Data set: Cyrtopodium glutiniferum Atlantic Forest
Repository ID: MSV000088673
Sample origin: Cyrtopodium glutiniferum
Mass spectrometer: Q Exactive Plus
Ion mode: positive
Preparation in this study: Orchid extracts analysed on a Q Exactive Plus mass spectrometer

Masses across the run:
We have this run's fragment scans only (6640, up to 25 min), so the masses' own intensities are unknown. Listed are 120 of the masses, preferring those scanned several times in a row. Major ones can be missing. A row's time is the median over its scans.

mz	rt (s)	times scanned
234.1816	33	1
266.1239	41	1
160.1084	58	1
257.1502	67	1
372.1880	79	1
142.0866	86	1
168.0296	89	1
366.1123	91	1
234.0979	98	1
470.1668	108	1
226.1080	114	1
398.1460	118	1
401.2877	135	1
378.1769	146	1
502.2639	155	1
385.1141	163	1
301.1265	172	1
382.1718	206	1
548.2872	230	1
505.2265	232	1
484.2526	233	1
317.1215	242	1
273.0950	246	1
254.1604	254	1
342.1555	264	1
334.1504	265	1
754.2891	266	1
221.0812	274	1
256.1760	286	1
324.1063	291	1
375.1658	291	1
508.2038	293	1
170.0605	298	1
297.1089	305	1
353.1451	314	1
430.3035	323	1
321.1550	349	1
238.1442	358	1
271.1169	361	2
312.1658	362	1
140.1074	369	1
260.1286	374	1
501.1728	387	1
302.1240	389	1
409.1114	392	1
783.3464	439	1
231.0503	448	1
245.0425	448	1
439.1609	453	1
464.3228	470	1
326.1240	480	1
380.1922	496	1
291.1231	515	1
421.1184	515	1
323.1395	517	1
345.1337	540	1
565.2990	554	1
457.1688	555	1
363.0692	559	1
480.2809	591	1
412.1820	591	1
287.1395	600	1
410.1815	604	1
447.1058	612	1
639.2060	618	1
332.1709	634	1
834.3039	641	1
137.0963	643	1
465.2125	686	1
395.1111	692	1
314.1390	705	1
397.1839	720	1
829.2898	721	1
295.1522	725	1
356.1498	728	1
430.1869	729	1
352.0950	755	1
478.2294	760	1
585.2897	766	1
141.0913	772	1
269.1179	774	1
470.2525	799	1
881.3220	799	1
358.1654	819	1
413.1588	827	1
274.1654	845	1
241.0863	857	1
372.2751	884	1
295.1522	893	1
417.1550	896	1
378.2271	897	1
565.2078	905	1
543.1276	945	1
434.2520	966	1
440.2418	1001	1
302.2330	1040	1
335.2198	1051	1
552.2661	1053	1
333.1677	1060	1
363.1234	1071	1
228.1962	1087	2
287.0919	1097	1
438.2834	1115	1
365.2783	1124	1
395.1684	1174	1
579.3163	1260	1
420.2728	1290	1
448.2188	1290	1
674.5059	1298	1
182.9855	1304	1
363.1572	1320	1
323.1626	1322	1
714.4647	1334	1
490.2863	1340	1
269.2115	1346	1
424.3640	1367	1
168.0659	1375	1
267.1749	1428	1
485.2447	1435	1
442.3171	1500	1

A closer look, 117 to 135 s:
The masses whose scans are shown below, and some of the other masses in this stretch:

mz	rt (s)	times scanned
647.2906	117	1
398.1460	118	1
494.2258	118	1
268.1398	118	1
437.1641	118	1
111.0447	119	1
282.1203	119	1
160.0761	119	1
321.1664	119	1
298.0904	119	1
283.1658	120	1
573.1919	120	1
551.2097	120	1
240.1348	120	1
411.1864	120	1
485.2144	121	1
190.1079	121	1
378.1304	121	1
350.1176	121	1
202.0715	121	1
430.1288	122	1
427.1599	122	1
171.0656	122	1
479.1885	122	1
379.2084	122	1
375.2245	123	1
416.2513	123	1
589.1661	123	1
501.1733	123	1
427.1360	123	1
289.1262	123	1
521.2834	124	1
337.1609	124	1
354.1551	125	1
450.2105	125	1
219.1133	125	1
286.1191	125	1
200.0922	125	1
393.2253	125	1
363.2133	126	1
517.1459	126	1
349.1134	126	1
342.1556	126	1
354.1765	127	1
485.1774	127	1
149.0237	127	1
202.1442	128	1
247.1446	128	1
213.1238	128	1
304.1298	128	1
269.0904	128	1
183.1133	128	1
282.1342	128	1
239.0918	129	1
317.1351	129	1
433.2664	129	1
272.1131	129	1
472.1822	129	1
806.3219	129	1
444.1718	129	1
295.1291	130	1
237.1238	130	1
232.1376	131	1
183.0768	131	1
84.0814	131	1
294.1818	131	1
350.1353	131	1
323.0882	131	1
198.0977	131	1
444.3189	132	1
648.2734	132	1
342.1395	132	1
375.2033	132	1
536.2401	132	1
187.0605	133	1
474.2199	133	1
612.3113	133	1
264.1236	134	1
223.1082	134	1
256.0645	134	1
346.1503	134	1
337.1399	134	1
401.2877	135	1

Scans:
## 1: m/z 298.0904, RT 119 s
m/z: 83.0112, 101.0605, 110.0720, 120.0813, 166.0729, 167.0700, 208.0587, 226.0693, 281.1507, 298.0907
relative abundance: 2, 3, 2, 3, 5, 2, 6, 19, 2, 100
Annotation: Ion C11H17NNaO7+, likely [M+Na]+ of C11H17NO7; structure open.
Possible structures for C11H17NO7 [M+Na]+ (probability): CC(O)=NC1C2OCC(O2)C(O)C1OC(C)C(=O)O: 0.32 | CC(=O)NC1C2COC(O2)C(O)C1OC(C)C(=O)O: 0.07 | C=CC(=O)N(C(C)=O)C1C(O)OC(CO)C(O)C1O: 0.03 | other: 0.58
Peak assignments: 83.0112 C2H4NaO2+ | 101.0605 C5H9O2+ | 120.0813 C8H10N+ | 208.0587 C8H11NNaO4+ | 226.0693 C8H13NNaO5+ | 298.0907 C11H17NNaO7+ precursor

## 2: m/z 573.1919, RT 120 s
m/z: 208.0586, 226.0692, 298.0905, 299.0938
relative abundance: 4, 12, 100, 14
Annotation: Appears at about the same time as scan 1, and the two masses fit one molecule, C11H17NO7, as [M+Na]+ there and [2M+Na]+ here. So this ion is probably C22H34N2NaO14+.
Peak assignments: 208.0586 C8H11NNaO4+ | 226.0692 C8H13NNaO5+ | 298.0905 C11H17NNaO7+

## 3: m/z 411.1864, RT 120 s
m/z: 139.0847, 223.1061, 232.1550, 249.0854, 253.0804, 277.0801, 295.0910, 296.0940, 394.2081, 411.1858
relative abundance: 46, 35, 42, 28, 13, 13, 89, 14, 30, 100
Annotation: Ion C16H28N4NaO7+, likely [M+Na]+ of C16H28N4O7; structure open.
Possible structures for C16H28N4O7 [M+Na]+ (probability): CC(=O)NCCCNC(=O)CC(O)(CC(=O)NCCCNC(C)=O)C(=O)O (in silico): 0.13 | O=CNCCCCNC(=O)CC(O)(CC(=O)NCCCCNC=O)C(=O)O (in silico): 0.03 | other: 0.84
Peak assignments: 139.0847 C5H12N2NaO+ | 223.1061 C9H16N2NaO3+ | 232.1550 C11H22NO4+ | 249.0854 C10H14N2NaO4+ | 253.0804 C9H14N2NaO5+ | 295.0910 C11H16N2NaO6+ | 411.1858 C16H28N4NaO7+ precursor

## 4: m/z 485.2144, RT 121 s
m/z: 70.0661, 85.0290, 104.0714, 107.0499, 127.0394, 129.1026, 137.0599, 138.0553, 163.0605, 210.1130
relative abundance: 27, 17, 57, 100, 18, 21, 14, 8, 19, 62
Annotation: Fragments with one fitting formula: 138.0553 C7H8NO2+, 129.1026 C6H13N2O+, 127.0394 C6H7O3+, 107.0499 C7H7O+, 104.0714 C4H10NO2+, 85.0290 C4H5O2+. Candidate ion formulas, none certain: C22H33N2O10+ 0.18. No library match.

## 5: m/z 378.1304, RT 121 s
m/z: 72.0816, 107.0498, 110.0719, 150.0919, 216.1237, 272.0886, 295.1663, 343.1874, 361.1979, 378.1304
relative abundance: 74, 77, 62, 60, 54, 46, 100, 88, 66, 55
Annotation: Fragments with one fitting formula: 150.0919 C9H12NO+, 110.0719 C5H8N3+, 107.0498 C7H7O+. Possible markers: 110.0719 (histidine immonium). Formula: undetermined. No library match.

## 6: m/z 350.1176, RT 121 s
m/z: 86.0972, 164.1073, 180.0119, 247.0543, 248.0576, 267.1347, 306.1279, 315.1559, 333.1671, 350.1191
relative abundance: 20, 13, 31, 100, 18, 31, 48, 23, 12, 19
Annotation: Best ion formula, uncertain: C16H20N3O4S+.
Peak assignments: 86.0972 C5H12N+ | 164.1073 C10H14NO+ | 180.0119 C8H6NO2S+ | 247.0543 C12H11N2O2S+ | 306.1279 C15H20N3O2S+ | 350.1191 C16H20N3O4S+ precursor

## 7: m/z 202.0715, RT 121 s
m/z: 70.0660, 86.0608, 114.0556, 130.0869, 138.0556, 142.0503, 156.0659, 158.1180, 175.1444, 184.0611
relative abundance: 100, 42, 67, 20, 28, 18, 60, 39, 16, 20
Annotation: Ion C8H12NO5+, likely [M+H]+ of C8H11NO5; structure open.
Possible structures for C8H11NO5 [M+H]+ (probability): 1-(2-carboxyacetyl)pyrrolidine-2-carboxylic acid, O=C(O)CC(=O)N1CCCC1C(=O)O: 0.29 | other: 0.71
Peak assignments: 70.0660 C4H8N+ | 86.0608 C4H8NO+ | 114.0556 C5H8NO2+ | 130.0869 C6H12NO2+ | 138.0556 C7H8NO2+ | 142.0503 C6H8NO3+ | 156.0659 C7H10NO3+ | 184.0611 C8H10NO4+

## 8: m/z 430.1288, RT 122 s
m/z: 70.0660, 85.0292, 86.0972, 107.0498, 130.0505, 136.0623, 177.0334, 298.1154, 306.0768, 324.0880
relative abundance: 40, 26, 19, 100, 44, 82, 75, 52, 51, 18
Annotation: Best ion formula, uncertain: C17H24N3O8S+.
Peak assignments: 70.0660 C4H8N+ | 85.0292 C4H5O2+ | 86.0972 C5H12N+ | 107.0498 C7H7O+ | 130.0505 C5H8NO3+ | 306.0768 C10H16N3O6S+ | 324.0880 C10H18N3O7S+

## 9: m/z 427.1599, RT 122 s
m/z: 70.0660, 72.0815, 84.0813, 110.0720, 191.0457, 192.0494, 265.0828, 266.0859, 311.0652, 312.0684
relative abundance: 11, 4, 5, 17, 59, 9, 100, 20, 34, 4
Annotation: Comes out with scan 3, and the two masses fit one molecule, C16H28N4O7, as [M+Na]+ there and [M+K]+ here. The ion is then C16H28KN4O7+.
Peak assignments: 70.0660 C4H8N+ | 72.0815 C4H10N+ | 84.0813 C5H10N+ | 110.0720 C5H8N3+ | 191.0457 C9H7N2O3+ | 265.0828 C10H16KN3O3+• | 311.0652 C11H16KN2O6+

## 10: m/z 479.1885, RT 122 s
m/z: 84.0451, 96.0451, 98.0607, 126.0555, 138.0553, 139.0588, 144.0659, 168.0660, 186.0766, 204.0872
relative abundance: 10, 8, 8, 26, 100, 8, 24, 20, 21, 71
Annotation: Likely (NAG)(NAM)-None, CC(=O)NC1C(OC2C(CO)OC(O)C(NC(C)=O)C2OC(C)C(=O)O)OC(CO)C(O)C1O or a close isomer (C19H32N2O13, [M+H-H2O]+). Class: Organooxygen compounds.
Possible structures (probability): (NAG)(NAM)-None, CC(=O)NC1C(OC2C(CO)OC(O)C(NC(C)=O)C2OC(C)C(=O)O)OC(CO)C(O)C1O as [M+H-H2O]+: 0.24 | (NAG)(anNAM)-None, CC(=O)NC1C(OC2C3COC(O3)C(NC(C)=O)C2OC(C)C(=O)O)OC(CO)C(O)C1O as [M+H]+: 0.07 | beta-MurNAc-(1->4)-GlcpNAc, CC(=O)NC1C(O)OC(CO)C(OC2OC(CO)C(O)C(OC(C)C(=O)O)C2NC(C)=O)C1O as [M+H-H2O]+: 0.07 | CC(=O)NC1C(OC(=O)C(C)OC2C(O)C(CO)OC(O)C2NC(C)=O)OC(CO)C(O)C1O as [M+H-H2O]+: 0.03 | other: 0.59
Peak assignments: 84.0451 C4H6NO+ | 96.0451 C5H6NO+ | 98.0607 C5H8NO+ | 126.0555 C6H8NO2+ | 138.0553 C7H8NO2+ | 144.0659 C6H10NO3+ | 168.0660 C8H10NO3+ | 186.0766 C8H12NO4+ | 204.0872 C8H14NO5+

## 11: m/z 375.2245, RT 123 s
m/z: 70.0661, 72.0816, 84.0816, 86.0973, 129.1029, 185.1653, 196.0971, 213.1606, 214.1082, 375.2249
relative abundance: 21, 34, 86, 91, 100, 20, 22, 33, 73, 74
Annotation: Best ion formula, uncertain: C16H31N4O6+. This spectrum alone may not be enough to confirm it.
Peak assignments: 70.0661 C4H8N+ | 72.0816 C4H10N+ | 84.0816 C5H10N+ | 86.0973 C5H12N+ | 129.1029 C6H13N2O+ | 185.1653 C10H21N2O+ | 196.0971 C10H14NO3+ | 213.1606 C11H21N2O2+ | 214.1082 C10H16NO4+ | 375.2249 C16H31N4O6+ precursor

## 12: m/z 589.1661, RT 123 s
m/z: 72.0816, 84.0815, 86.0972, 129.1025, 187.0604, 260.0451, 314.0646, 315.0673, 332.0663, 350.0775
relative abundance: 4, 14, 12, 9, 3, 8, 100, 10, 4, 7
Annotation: Comes out with scan 1, and together they fit one molecule, C11H17NO7, as [M+Na]+ there and [2M+K]+ here. The ion is then C22H34KN2O14+.
Peak assignments: 84.0815 C5H10N+ | 86.0972 C5H12N+ | 129.1025 C6H13N2O+ | 314.0646 C11H17KNO7+

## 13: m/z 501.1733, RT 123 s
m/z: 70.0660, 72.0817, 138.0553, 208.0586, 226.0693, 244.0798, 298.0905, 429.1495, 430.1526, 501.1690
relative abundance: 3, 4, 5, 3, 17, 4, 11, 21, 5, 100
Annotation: Fragments with one fitting formula: 138.0553 C7H8NO2+. Formula: undetermined. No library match.

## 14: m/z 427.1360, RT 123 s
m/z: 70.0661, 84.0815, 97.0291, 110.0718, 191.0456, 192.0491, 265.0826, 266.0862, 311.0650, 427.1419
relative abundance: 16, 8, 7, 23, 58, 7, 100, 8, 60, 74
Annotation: Neutral losses: C6H10O5 to 265.0826. Fragments with one fitting formula: 110.0718 C5H8N3+, 97.0291 C5H5O2+, 84.0815 C5H10N+. Possible markers: 110.0718 (histidine immonium). Formula: undetermined. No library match.

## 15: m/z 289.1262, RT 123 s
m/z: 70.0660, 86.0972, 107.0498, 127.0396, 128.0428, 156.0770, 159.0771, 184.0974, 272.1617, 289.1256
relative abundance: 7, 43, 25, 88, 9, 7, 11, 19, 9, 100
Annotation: Fragments with one fitting formula: 159.0771 C6H11N2O3+, 107.0498 C7H7O+, 86.0972 C5H12N+, 70.0660 C4H8N+. Possible markers: 86.0972 (leucine or isoleucine immonium). Formula: undetermined. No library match.

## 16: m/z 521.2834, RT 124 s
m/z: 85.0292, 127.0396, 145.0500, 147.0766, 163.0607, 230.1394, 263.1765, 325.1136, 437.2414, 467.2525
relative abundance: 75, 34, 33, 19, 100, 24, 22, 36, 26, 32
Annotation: Best ion formula, uncertain: C22H41N4O10+.
Peak assignments: 85.0292 C4H5O2+ | 127.0396 C6H7O3+ | 145.0500 C6H9O4+ | 147.0766 C5H11N2O3+ | 163.0607 C6H11O5+ | 230.1394 C11H20NO4+ | 263.1765 C15H23N2O2+ | 467.2525 C22H35N4O7+

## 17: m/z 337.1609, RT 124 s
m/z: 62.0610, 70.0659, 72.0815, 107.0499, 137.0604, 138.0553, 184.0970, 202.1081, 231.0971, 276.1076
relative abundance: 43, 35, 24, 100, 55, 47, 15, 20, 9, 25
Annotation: Fragments with one fitting formula: 137.0604 C8H9O2+, 107.0499 C7H7O+, 72.0815 C4H10N+, 70.0659 C4H8N+. Possible markers: 70.0659 (proline immonium). Formula: undetermined. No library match.

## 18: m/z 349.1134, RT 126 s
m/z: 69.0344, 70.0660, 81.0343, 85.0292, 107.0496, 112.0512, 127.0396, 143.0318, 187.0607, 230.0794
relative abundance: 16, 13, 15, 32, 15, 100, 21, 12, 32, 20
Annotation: Neutral losses: C6H10O5 to 187.0607. Fragments with one fitting formula: 127.0396 C6H7O3+, 112.0512 C4H6N3O+, 107.0496 C7H7O+, 85.0292 C4H5O2+, 81.0343 C5H5O+. Formula: undetermined. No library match.

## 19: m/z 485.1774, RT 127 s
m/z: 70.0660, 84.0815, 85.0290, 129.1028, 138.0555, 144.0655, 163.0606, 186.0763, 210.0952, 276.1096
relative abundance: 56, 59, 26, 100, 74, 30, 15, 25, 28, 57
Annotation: Fragments with one fitting formula: 138.0555 C7H8NO2+, 129.1028 C6H13N2O+, 85.0290 C4H5O2+, 84.0815 C5H10N+. Possible markers: 84.0815 (lysine or pipecolate immonium). Formula: undetermined. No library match.

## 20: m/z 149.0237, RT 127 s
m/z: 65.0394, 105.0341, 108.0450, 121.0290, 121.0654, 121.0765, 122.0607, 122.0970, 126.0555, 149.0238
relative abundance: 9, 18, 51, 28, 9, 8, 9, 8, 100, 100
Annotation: Composition C8H5O3+; not identified further. Possibly formed in the source.

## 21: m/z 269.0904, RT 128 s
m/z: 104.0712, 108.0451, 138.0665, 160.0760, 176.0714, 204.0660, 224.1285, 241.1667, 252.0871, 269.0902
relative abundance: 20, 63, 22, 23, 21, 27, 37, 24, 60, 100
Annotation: Fragments with one fitting formula: 138.0665 C6H8N3O+, 108.0451 C6H6NO+, 104.0712 C4H10NO2+. Formula: undetermined. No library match.

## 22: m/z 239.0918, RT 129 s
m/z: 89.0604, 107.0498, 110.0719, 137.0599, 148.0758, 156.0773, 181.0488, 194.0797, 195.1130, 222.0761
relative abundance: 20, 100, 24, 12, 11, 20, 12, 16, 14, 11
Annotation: Best ion formula, uncertain: C12H15O5+.
Peak assignments: 89.0604 C4H9O2+ | 107.0498 C7H7O+ | 137.0599 C8H9O2+

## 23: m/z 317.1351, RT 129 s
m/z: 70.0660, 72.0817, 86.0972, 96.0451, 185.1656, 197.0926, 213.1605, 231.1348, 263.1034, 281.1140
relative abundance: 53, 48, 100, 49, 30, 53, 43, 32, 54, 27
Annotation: Neutral losses: 2 H2O to 281.1140, 3 H2O to 263.1034, C3H2O3 to 231.1348. Candidate ion formulas, none certain: C13H21N2O7+ 0.57. Top candidate: [M+H]+ of C13H20N2O7. Assuming C13H21N2O7+: peaks explained: 281.1140 C13H17N2O5+, 263.1034 C13H15N2O4+, 231.1348 C10H19N2O4+, 197.0926 C9H13N2O3+, 185.1656 C10H21N2O+, 96.0451 C5H6NO+, 86.0972 C5H12N+, 72.0817 C4H10N+, 70.0660 C4H8N+. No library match.

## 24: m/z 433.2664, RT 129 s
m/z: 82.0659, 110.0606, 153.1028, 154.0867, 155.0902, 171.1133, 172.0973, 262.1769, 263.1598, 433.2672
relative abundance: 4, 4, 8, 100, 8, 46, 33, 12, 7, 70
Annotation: Best ion formula, uncertain: C19H37N4O7+.
Peak assignments: 82.0659 C5H8N+ | 110.0606 C6H8NO+ | 153.1028 C8H13N2O+ | 154.0867 C8H12NO2+ | 171.1133 C8H15N2O2+ | 172.0973 C8H14NO3+ | 262.1769 C11H24N3O4+ | 433.2672 C19H37N4O7+ precursor

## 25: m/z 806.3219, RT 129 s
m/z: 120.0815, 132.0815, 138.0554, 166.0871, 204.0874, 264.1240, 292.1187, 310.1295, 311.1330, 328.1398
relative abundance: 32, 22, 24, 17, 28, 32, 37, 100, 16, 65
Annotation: Fragments with one fitting formula: 166.0871 C9H12NO2+, 138.0554 C7H8NO2+, 132.0815 C9H10N+, 120.0815 C8H10N+. Possible markers: 120.0815 (phenylalanine immonium). Formula: undetermined. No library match.

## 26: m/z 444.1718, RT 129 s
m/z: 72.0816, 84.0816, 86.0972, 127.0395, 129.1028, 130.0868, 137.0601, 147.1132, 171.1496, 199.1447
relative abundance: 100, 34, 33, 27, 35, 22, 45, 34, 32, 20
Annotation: Fragments with one fitting formula: 171.1496 C9H19N2O+, 147.1132 C6H15N2O2+, 130.0868 C6H12NO2+, 129.1028 C6H13N2O+, 127.0395 C6H7O3+, 86.0972 C5H12N+, 84.0816 C5H10N+, 72.0816 C4H10N+. Possible markers: 86.0972 (leucine or isoleucine immonium), 84.0816 (lysine or pipecolate immonium). Formula: undetermined. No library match.

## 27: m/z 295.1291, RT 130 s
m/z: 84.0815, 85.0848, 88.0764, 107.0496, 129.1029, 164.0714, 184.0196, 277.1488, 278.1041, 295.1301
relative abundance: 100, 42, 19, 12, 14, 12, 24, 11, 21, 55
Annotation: Best ion formula, uncertain: C14H19N2O5+. A better scan would help confirm this.
Peak assignments: 84.0815 C5H10N+ | 88.0764 C4H10NO+ | 107.0496 C7H7O+ | 129.1029 C6H13N2O+ | 164.0714 C9H10NO2+ | 278.1041 C14H16NO5+ | 295.1301 C14H19N2O5+ precursor

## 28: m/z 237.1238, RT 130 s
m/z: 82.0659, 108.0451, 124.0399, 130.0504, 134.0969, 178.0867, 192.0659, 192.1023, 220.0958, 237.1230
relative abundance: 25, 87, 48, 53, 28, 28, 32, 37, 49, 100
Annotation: Neutral losses: CH3NO to 192.1023, C2H7N to 192.0659. Fragments with one fitting formula: 134.0969 C9H12N+, 130.0504 C5H8NO3+, 124.0399 C6H6NO2+, 108.0451 C6H6NO+, 82.0659 C5H8N+. Formula: undetermined. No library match.

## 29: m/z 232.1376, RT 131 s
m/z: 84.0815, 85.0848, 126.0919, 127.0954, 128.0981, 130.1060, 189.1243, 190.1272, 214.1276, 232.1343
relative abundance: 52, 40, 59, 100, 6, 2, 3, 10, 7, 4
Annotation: Composition C10H19N2O4+; not identified further. The selected precursor is its M+1 isotope peak.

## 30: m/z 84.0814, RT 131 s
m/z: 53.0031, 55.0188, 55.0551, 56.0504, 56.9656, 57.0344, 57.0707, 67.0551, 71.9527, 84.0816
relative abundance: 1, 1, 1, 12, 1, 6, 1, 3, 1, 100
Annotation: Ion C5H10N+, likely [M+H]+ of C5H9N; structure open.
Possible structures for C5H9N [M+H]+ (probability): Pentanenitrile, CCCCC#N: 0.18 | 2-methyl-3-methylideneazetidine, C=C1CNC1C: 0.04 | other: 0.78
Peak assignments: 55.0551 C4H7+ | 56.0504 C3H6N+ | 57.0707 C4H9+ | 67.0551 C5H7+ | 84.0816 C5H10N+ precursor

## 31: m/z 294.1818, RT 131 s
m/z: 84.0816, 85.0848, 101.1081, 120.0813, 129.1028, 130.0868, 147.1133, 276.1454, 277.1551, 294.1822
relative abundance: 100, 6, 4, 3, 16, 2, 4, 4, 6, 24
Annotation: [M+H]+ of C15H23N3O3; a weak lead is Lysylphenylalanine, NCCCCC(N)C(=O)NC(Cc1ccccc1)C(=O)O or something close to it. Class: Carboxylic acids and derivatives.
Peak assignments: 84.0816 C5H10N+ | 129.1028 C6H13N2O+ | 147.1133 C6H15N2O2+ | 294.1822 C15H24N3O3+ precursor

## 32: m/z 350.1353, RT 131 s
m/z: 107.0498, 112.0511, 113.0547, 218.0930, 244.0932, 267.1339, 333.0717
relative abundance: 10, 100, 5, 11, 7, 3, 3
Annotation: Ion C16H20N3O6+, likely [M+H]+ of C16H19N3O6; structure open. Class: Pyrimidine nucleosides.
Possible structures for C16H19N3O6 [M+H]+ (probability): O=c1nc(NCc2ccccc2O)ccn1C1OC(CO)C(O)C1O (in silico): 0.18 | other: 0.82
Peak assignments: 107.0498 C7H7O+ | 112.0511 C4H6N3O+ | 218.0930 C11H12N3O2+ | 244.0932 C9H14N3O5+

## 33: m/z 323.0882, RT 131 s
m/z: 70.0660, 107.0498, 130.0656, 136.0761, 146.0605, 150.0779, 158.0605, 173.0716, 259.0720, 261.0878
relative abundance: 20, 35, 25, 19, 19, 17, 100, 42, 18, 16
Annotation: Best ion formula, uncertain: C14H15N2O7+.
Peak assignments: 70.0660 C4H8N+ | 107.0498 C7H7O+ | 130.0656 C9H8N+ | 136.0761 C8H10NO+ | 146.0605 C9H8NO+ | 158.0605 C10H8NO+ | 173.0716 C10H9N2O+ | 259.0720 C13H11N2O4+ | 261.0878 C13H13N2O4+

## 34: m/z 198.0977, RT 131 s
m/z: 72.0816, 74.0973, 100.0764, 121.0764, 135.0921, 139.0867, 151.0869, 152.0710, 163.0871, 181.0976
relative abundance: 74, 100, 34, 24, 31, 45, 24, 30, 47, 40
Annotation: Best ion formula, uncertain: C6H16NO6+. This spectrum alone may not be enough to confirm it. Much of the strong signal is not assigned to this ion.

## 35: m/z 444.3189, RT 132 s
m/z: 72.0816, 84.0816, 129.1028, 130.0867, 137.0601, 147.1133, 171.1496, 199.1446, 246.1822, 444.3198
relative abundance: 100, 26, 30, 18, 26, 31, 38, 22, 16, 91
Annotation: Ion C21H42N5O5+, likely [M+H]+ of C21H41N5O5; structure open. Class: Polypeptides.
Possible structures for C21H41N5O5 [M+H]+ (probability): CC(C)C(N)C(=O)NC(C(=O)NC(C(=O)NC(CCCCN)C(=O)O)C(C)C)C(C)C (in silico): 0.10 | other: 0.90
Peak assignments: 72.0816 C4H10N+ | 84.0816 C5H10N+ | 129.1028 C6H13N2O+ | 130.0867 C6H12NO2+ | 137.0601 C8H9O2+ | 147.1133 C6H15N2O2+ | 171.1496 C9H19N2O+ | 199.1446 C10H19N2O2+ | 246.1822 C11H24N3O3+ | 444.3198 C21H42N5O5+ precursor

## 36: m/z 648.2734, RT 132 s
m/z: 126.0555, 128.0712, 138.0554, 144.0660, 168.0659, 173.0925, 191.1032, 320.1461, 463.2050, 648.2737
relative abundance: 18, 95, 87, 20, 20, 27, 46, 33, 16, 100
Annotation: Ion C26H42N5O14+, likely [M+H]+ of C26H41N5O14; structure open.
Possible structures (probability): CC(=O)NC1C2OCC(O2)C(O)C1OC(C)C(=O)NC(C)C(=O)NC(CCC(=O)NC(CCCC(N)C(=O)O)C(=O)O)C(=O)O as [M+H]+: 0.21 | CC(=O)NC1C(O)OC(CO)C(O)C1OC(C)C(=O)NC(C)C(=O)NC(CCC(=O)NC(CCCC(N)C(=O)O)C(=O)O)C(=O)O as [M+H-H2O]+: 0.13 | other: 0.66
Peak assignments: 126.0555 C6H8NO2+ | 128.0712 C6H10NO2+ | 138.0554 C7H8NO2+ | 144.0660 C6H10NO3+ | 168.0659 C8H10NO3+ | 173.0925 C7H13N2O3+ | 191.1032 C7H15N2O4+ | 320.1461 C12H22N3O7+ | 648.2737 C26H42N5O14+ precursor

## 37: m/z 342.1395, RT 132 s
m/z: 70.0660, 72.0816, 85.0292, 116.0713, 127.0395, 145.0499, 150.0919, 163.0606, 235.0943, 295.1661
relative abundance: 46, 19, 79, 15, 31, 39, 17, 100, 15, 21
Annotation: Best ion formula, uncertain: C12H24NO10+. A better scan would help confirm this.
Peak assignments: 85.0292 C4H5O2+ | 127.0395 C6H7O3+ | 145.0499 C6H9O4+ | 150.0919 C9H12NO+ | 163.0606 C6H11O5+

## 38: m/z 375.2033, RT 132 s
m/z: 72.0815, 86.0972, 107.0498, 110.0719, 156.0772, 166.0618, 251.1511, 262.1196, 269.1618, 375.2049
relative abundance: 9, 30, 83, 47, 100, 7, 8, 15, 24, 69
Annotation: Best ion formula, uncertain: C19H27N4O4+.
Peak assignments: 72.0815 C4H10N+ | 86.0972 C5H12N+ | 107.0498 C7H7O+ | 110.0719 C5H8N3+ | 156.0772 C6H10N3O2+ | 166.0618 C7H8N3O2+ | 251.1511 C12H19N4O2+ | 262.1196 C13H16N3O3+ | 269.1618 C12H21N4O3+ | 375.2049 C19H27N4O4+ precursor

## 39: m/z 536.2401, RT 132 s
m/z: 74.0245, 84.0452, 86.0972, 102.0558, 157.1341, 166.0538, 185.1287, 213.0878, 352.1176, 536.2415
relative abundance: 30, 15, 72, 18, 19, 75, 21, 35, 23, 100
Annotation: Ion C21H38N5O9S+, likely [M+H]+ of C21H37N5O9S; structure open. Class: Polypeptides.
Peak assignments: 74.0245 C2H4NO2+ | 84.0452 C4H6NO+ | 86.0972 C5H12N+ | 102.0558 C4H8NO2+ | 157.1341 C8H17N2O+ | 166.0538 C5H12NO3S+ | 185.1287 C9H17N2O2+ | 213.0878 C9H13N2O4+ | 536.2415 C21H38N5O9S+ precursor

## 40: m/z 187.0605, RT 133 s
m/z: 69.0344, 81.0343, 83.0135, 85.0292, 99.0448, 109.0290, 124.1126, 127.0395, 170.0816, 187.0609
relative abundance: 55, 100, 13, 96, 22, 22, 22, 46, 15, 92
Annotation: Neutral losses: C2H4O2 to 127.0395. Fragments with one fitting formula: 127.0395 C6H7O3+, 109.0290 C6H5O2+, 99.0448 C5H7O2+, 85.0292 C4H5O2+, 83.0135 C4H3O2+, 81.0343 C5H5O+. Formula: undetermined. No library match.

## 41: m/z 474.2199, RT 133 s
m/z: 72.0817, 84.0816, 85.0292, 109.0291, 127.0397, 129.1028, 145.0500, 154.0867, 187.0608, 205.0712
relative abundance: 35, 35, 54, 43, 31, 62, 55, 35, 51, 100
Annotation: Fragments with one fitting formula: 154.0867 C8H12NO2+, 145.0500 C6H9O4+, 129.1028 C6H13N2O+, 127.0397 C6H7O3+, 109.0291 C6H5O2+, 85.0292 C4H5O2+, 84.0816 C5H10N+. Possible markers: 84.0816 (lysine or pipecolate immonium). Candidate ion formulas, none certain: C19H32N5O9+ 0.09. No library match.

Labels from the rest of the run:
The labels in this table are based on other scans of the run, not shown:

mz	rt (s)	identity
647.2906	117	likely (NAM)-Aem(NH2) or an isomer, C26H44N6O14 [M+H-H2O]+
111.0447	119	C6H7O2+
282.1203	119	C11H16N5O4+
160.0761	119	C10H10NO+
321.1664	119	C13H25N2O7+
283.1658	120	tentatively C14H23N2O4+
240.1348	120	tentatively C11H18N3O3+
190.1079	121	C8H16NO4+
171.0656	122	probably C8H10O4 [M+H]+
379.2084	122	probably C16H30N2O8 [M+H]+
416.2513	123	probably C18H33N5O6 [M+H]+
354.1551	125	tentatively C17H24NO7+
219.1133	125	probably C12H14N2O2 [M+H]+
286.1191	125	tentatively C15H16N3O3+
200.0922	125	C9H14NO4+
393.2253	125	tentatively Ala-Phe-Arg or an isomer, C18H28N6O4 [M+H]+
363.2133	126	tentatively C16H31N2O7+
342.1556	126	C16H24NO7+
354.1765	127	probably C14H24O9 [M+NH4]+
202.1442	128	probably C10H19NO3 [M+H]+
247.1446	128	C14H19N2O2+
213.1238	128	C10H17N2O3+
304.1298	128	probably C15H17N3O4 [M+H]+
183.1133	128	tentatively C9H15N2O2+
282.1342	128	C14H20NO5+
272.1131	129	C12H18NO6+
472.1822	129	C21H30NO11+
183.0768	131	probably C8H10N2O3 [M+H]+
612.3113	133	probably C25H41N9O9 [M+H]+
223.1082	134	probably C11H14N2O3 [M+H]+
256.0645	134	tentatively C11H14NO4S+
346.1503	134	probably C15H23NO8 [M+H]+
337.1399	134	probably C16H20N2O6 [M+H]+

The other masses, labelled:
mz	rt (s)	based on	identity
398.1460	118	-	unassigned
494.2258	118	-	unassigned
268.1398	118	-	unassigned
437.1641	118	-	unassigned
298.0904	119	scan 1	probably C11H17NO7 [M+Na]+
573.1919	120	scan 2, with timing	probably [2M+Na]+ of the molecule that gives 298.0904 (C11H17NO7)
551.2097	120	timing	probably [2M+H]+ of the molecule that gives 298.0904 (C11H17NO7)
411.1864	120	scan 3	probably C16H28N4O7 [M+Na]+
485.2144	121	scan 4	unassigned
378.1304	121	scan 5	unassigned
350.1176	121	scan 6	tentatively C16H20N3O4S+
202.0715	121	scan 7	probably C8H11NO5 [M+H]+
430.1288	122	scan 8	tentatively C17H24N3O8S+
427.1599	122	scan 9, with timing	probably [M+K]+ of the molecule that gives 411.1864 (C16H28N4O7)
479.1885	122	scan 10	likely (NAG)(NAM)-None or an isomer, C19H32N2O13 [M+H-H2O]+
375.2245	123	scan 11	tentatively C16H31N4O6+
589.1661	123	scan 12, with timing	probably [2M+K]+ of the molecule that gives 298.0904 (C11H17NO7)
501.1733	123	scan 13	unassigned
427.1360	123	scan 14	unassigned
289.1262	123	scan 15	unassigned
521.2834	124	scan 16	tentatively C22H41N4O10+
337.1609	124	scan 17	unassigned
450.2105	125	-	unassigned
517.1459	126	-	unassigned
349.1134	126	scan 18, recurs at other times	unassigned (perhaps background, or a peak's tail)
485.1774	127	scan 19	unassigned
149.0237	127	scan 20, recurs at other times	probably C8H5O3+ (perhaps background, or a peak's tail)
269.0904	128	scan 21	unassigned
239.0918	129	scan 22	tentatively C12H15O5+
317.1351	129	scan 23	unassigned
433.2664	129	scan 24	tentatively C19H37N4O7+
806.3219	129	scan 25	unassigned
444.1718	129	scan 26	unassigned
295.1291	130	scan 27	tentatively C14H19N2O5+
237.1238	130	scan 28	unassigned
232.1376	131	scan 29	perhaps an isotope peak of C10H19N2O4+
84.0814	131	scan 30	probably C5H9N [M+H]+
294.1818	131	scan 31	tentatively Lysylphenylalanine or an isomer, C15H23N3O3 [M+H]+
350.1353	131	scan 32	probably C16H19N3O6 [M+H]+
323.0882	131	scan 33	tentatively C14H15N2O7+
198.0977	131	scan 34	tentatively C6H16NO6+ (the spectrum may be mixed)
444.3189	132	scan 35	probably C21H41N5O5 [M+H]+
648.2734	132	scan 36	probably C26H41N5O14 [M+H]+
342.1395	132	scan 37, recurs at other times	tentatively C12H24NO10+ (perhaps background, or a peak's tail)
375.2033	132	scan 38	tentatively C19H27N4O4+
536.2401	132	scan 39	probably C21H37N5O9S [M+H]+
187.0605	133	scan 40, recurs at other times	unassigned (perhaps background, or a peak's tail)
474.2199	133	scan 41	unassigned
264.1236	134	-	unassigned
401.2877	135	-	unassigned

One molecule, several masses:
- At 119 s, 4 masses probably come from one molecule, C11H17NO7: 298.0904 [M+Na]+, 551.2097 [2M+H]+, 573.1919 [2M+Na]+ and 589.1661 [2M+K]+.
- At 120 s, 2 masses probably come from one molecule, C16H28N4O7: 411.1864 [M+Na]+ and 427.1599 [M+K]+.